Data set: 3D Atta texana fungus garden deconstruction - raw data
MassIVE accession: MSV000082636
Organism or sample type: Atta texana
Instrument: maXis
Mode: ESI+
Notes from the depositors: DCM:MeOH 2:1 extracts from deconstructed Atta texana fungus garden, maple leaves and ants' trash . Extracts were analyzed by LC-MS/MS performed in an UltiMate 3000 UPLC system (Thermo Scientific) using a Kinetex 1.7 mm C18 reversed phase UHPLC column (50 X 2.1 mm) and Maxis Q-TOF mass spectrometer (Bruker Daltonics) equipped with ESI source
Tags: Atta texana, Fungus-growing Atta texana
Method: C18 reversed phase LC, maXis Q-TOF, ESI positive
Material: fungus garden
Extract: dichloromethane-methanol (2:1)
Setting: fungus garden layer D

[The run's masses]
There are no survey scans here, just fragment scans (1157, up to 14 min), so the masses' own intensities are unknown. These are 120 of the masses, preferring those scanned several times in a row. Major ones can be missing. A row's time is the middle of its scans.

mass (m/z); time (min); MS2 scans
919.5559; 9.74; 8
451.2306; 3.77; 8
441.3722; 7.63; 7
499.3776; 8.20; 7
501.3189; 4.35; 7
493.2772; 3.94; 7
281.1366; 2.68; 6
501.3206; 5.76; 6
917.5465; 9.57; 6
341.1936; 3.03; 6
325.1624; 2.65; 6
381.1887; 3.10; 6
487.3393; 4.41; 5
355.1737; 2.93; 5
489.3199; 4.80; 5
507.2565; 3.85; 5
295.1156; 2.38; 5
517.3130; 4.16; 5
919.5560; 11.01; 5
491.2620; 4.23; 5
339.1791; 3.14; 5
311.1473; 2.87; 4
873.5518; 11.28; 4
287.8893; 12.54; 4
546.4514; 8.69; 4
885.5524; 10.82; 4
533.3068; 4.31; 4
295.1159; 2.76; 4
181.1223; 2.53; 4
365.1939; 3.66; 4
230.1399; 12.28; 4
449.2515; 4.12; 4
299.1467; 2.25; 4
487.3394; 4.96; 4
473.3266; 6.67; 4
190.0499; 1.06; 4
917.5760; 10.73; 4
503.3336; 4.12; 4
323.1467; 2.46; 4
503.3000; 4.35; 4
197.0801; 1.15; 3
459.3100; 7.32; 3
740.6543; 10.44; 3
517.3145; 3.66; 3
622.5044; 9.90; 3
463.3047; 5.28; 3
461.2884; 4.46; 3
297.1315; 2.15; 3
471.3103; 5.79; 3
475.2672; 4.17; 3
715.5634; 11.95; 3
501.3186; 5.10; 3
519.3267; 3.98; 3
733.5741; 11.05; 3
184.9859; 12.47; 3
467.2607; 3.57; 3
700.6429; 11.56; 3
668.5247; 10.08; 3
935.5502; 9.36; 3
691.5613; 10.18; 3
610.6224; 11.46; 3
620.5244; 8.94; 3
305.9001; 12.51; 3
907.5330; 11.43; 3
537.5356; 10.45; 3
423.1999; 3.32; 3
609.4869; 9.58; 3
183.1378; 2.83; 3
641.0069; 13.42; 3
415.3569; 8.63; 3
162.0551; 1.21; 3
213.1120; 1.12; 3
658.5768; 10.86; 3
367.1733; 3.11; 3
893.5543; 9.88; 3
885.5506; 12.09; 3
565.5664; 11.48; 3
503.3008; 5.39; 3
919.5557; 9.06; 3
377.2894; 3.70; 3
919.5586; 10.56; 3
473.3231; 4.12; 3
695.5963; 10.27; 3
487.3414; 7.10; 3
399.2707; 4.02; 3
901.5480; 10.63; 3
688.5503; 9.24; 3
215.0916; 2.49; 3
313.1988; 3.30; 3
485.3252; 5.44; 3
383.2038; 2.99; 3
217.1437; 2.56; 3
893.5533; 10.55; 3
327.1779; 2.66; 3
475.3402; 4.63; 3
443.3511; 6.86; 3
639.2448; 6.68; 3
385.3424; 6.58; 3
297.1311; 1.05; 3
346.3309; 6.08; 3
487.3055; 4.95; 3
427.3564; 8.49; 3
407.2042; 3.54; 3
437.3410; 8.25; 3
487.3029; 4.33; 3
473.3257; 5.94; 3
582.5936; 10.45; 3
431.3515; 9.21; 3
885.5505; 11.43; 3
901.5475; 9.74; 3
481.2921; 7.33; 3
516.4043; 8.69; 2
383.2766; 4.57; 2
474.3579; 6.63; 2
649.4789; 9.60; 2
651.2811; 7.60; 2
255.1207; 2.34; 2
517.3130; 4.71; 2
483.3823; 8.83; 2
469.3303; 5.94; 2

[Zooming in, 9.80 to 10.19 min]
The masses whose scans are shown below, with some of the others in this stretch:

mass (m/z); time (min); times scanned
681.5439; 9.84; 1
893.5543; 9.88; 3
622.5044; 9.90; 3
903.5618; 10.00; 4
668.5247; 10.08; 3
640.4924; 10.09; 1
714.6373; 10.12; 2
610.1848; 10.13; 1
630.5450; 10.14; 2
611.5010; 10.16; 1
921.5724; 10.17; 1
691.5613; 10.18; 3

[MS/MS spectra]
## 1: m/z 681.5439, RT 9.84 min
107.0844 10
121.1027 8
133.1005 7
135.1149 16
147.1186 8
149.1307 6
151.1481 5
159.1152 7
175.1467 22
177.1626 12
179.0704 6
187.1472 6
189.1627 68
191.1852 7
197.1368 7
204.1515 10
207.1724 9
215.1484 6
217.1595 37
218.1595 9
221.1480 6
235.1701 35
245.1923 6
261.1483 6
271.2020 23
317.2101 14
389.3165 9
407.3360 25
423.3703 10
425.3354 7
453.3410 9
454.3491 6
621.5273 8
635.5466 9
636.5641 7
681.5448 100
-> Composition C44H73O5+; not identified further. This scan alone may not settle the call.

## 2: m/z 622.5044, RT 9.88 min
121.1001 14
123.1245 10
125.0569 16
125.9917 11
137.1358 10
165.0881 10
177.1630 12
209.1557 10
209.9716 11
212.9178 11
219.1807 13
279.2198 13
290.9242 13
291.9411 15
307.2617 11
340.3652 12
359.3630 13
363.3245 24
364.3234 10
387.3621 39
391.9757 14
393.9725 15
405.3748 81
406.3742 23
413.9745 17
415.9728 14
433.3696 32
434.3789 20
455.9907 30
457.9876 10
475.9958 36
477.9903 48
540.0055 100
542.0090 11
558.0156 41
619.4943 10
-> Ion formula probably C37H68NO6+.

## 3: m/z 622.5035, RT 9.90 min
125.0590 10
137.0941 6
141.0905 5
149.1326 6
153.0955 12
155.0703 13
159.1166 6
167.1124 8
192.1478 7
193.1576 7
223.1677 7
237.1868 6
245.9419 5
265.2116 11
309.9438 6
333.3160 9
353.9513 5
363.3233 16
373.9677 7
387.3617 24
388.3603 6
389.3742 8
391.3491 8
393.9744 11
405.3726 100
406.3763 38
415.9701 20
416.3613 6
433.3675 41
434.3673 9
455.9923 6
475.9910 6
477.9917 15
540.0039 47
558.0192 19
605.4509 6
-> Ion formula probably C37H68NO6+. This scan alone may not settle the call.

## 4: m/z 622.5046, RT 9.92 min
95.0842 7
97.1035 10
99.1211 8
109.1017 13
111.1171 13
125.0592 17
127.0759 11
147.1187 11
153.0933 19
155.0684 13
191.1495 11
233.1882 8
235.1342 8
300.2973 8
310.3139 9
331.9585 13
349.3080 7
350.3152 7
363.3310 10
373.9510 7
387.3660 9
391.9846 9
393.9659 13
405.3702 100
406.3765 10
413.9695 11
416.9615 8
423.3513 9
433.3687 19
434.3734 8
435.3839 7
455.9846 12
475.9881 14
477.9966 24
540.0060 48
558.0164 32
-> Ion formula probably C37H68NO6+. This scan alone may not settle the call.

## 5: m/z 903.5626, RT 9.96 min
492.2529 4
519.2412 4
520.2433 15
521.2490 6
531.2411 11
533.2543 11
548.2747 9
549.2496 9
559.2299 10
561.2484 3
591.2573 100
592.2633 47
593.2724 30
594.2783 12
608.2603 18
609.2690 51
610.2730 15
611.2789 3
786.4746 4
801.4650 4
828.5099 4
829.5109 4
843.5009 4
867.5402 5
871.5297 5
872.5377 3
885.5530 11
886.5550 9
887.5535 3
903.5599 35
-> Likely formula C55H74N4O7 ([M+H]+, ion C55H75N4O7+). Class: Tetrapyrroles and derivatives.
Peak assignments: 492.2529: C33H34NO3+ | 519.2412: C32H31N4O3+ | 520.2433: C29H34N3O6+ | 531.2411: C33H31N4O3+ | 548.2747: C31H38N3O6+ | 549.2496: C33H33N4O4+ | 559.2299: C31H33N3O7+• | 591.2573: C35H35N4O5+ | 593.2724: C35H37N4O5+ | 608.2603: C35H36N4O6+• | 609.2690: C35H37N4O6+ | 867.5402: C55H71N4O5+ (loss of 2 H2O) | 885.5530: C55H73N4O6+ (loss of H2O) | 903.5599: precursor

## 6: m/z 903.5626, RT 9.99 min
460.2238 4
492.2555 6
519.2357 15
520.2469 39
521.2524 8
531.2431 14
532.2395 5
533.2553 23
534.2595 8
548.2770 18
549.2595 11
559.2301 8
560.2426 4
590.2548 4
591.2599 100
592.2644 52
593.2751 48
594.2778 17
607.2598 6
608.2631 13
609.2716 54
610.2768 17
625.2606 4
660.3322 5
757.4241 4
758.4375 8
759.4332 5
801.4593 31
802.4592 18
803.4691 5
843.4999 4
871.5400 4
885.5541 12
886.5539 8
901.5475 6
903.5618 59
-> Likely formula C55H74N4O7 ([M+H]+, ion C55H75N4O7+).
Peak assignments: 460.2238: C27H30N3O4+ | 519.2357: C31H35O7+ | 520.2469: C34H34NO4+ | 549.2595: C31H37N2O7+ | 560.2426: C36H34NO5+ | 590.2548: C37H36NO6+ | 591.2599: C35H35N4O5+ | 592.2644: C35H36N4O5+• | 593.2751: C35H37N4O5+ | 608.2631: C37H38NO7+ | 609.2716: C35H37N4O6+ | 660.3322: C42H46NO6+ | 757.4241: C48H57N2O6+ | 758.4375: C49H60NO6+ | 759.4332: C48H59N2O6+ | 801.4593: C49H61N4O6+ | 871.5400: C54H71N4O6+ (loss of CH4O) | 885.5541: C55H73N4O6+ (loss of H2O) | 903.5618: precursor

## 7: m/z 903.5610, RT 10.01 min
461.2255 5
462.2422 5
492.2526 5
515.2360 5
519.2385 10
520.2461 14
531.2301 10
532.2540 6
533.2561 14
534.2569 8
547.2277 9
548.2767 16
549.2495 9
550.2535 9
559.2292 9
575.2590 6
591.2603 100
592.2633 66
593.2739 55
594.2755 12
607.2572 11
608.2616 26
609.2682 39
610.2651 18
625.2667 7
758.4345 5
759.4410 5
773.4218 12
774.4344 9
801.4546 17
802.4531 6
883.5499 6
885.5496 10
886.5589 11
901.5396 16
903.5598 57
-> Likely formula C55H74N4O7 ([M+H]+, ion C55H75N4O7+).
Peak assignments: 462.2422: C32H32NO2+ | 492.2526: C33H34NO3+ | 531.2301: C34H31N2O4+ | 533.2561: C33H33N4O3+ | 534.2569: C30H36N3O6+ | 549.2495: C33H33N4O4+ | 550.2535: C30H36N3O7+ | 591.2603: C35H35N4O5+ | 593.2739: C35H37N4O5+ | 607.2572: C35H35N4O6+ | 608.2616: C37H38NO7+ | 609.2682: C35H37N4O6+ | 610.2651: C36H38N2O7+• | 625.2667: C35H37N4O7+ | 759.4410: C53H59O4+ | 774.4344: C49H60NO7+ | 801.4546: C49H61N4O6+ | 885.5496: C55H73N4O6+ (loss of H2O) | 886.5589: C55H74N4O6+• | 903.5598: precursor

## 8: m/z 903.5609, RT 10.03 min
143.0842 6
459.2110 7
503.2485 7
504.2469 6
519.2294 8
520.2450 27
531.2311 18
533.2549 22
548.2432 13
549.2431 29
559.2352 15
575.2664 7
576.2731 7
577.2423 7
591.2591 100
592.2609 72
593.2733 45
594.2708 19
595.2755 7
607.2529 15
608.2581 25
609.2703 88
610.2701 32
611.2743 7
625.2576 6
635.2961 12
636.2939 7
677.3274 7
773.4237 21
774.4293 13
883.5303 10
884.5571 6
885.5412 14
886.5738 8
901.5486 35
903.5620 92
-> Likely formula C55H74N4O7 ([M+H]+, ion C55H75N4O7+).
Peak assignments: 503.2485: C25H35N4O7+ | 504.2469: C29H34N3O5+ | 519.2294: C33H31N2O4+ | 520.2450: C29H34N3O6+ | 548.2432: C35H34NO5+ | 559.2352: C34H31N4O4+ | 575.2664: C35H35N4O4+ | 576.2731: C37H38NO5+ | 577.2423: C34H33N4O5+ | 591.2591: C35H35N4O5+ | 593.2733: C35H37N4O5+ | 594.2708: C36H38N2O6+• | 607.2529: C35H35N4O6+ | 609.2703: C35H37N4O6+ | 635.2961: C38H41N3O6+• | 636.2939: C39H42NO7+ | 773.4237: C47H57N4O6+ | 903.5620: precursor

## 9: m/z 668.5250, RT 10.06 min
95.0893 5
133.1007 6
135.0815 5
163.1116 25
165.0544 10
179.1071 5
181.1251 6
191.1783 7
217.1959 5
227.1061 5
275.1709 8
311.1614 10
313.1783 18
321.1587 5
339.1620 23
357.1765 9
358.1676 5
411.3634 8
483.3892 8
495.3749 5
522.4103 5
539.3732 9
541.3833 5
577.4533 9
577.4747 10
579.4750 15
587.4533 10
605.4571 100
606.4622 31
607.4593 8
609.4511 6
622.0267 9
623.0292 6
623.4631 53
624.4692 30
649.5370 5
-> By mass alone: 163.1116 C11H15O+.

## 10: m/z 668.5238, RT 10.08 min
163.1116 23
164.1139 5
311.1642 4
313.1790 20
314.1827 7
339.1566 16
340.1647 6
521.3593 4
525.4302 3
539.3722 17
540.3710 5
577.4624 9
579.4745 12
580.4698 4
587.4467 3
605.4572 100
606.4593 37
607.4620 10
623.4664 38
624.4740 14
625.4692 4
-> Mass differences fit C2H7N to 623.4664. By mass alone: 163.1116 C11H15O+.

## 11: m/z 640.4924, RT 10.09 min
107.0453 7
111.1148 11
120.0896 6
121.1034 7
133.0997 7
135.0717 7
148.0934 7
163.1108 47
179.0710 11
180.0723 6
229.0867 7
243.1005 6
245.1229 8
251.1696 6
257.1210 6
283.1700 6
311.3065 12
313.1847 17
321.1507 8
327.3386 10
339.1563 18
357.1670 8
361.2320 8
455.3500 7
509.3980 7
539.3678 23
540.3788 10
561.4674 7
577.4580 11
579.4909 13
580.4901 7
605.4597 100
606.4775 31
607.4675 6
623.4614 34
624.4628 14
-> Ion formula probably C40H66NO5+.

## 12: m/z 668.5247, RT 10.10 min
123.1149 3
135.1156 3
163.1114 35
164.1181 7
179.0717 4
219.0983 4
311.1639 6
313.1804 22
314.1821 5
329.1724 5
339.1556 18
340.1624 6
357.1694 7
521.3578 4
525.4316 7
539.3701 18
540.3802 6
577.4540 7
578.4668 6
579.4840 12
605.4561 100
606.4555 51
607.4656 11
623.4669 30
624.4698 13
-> Mass differences fit C2H7N to 623.4669. By mass alone: 164.1181 C9H14N3+.

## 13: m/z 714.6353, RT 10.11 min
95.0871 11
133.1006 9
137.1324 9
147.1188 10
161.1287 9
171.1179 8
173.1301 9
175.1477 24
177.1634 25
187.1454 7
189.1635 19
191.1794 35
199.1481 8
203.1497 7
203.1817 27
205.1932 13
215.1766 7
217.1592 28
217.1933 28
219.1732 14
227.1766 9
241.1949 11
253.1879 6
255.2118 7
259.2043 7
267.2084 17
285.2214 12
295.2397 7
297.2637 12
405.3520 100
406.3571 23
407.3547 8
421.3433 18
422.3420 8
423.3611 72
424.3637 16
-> Likely formula C46H80O4 ([M+NH4]+, ion C46H84NO4+). Much of the strong signal is not assigned to this ion.

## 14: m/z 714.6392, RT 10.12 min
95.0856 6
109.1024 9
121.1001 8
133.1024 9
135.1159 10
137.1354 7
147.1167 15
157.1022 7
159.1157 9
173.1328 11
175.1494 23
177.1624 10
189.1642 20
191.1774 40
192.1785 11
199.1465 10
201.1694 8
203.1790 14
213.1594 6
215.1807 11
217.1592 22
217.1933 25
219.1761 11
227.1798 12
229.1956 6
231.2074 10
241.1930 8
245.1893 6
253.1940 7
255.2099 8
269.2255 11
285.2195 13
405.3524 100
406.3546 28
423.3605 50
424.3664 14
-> Likely formula C46H80O4 ([M+NH4]+, ion C46H84NO4+). Much of the strong signal is not assigned to this ion.

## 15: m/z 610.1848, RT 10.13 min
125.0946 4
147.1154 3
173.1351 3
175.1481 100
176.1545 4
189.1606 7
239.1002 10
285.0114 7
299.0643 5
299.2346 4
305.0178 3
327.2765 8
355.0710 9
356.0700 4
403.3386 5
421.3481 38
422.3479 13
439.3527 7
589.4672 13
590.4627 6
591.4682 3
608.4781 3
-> Likely siloxane background ion. This scan alone may not settle the call.

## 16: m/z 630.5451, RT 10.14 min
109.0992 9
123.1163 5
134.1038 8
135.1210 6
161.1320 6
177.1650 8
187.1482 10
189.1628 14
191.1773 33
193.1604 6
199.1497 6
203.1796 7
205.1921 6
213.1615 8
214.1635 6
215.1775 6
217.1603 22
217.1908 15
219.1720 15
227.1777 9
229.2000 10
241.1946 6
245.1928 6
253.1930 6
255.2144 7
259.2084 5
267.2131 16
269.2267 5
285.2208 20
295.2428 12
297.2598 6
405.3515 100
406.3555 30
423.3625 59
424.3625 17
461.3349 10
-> By mass alone: 161.1320 C12H17+, 123.1163 C9H15+.

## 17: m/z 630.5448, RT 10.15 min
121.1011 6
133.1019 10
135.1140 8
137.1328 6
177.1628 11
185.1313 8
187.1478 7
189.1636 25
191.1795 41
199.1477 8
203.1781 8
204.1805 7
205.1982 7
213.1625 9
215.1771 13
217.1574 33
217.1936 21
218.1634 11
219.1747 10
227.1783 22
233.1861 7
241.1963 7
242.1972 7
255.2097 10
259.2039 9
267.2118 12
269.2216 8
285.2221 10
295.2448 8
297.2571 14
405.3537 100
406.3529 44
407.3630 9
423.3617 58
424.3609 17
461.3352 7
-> Likely formula C40H68O4 ([M+NH4]+, ion C40H72NO4+). Much of the strong signal is not assigned to this ion.

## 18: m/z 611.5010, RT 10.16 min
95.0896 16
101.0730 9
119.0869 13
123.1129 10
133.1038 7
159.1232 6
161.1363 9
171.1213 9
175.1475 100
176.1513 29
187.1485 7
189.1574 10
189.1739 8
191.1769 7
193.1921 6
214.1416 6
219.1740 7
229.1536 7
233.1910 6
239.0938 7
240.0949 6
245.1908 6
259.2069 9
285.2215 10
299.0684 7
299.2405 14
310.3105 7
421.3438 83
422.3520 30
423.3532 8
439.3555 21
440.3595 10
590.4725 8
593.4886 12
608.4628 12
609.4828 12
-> Ion formula probably C40H67O4+.

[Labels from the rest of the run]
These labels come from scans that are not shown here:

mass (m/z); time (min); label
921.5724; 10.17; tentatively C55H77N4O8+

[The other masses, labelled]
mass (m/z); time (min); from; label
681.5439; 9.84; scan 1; probably C44H73O5+
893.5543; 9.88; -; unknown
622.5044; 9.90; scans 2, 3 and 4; tentatively C37H68NO6+
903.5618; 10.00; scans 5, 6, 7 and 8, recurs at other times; probably C55H74N4O7 [M+H]+ (perhaps background, or a peak's tail)
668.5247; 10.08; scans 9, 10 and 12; unknown
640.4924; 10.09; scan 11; tentatively C40H66NO5+
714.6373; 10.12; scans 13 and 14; probably C46H80O4 [M+NH4]+ (the spectrum may be mixed)
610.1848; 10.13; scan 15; probably a siloxane background ion
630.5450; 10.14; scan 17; probably C40H68O4 [M+NH4]+ (the spectrum may be mixed)
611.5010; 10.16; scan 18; tentatively C40H67O4+
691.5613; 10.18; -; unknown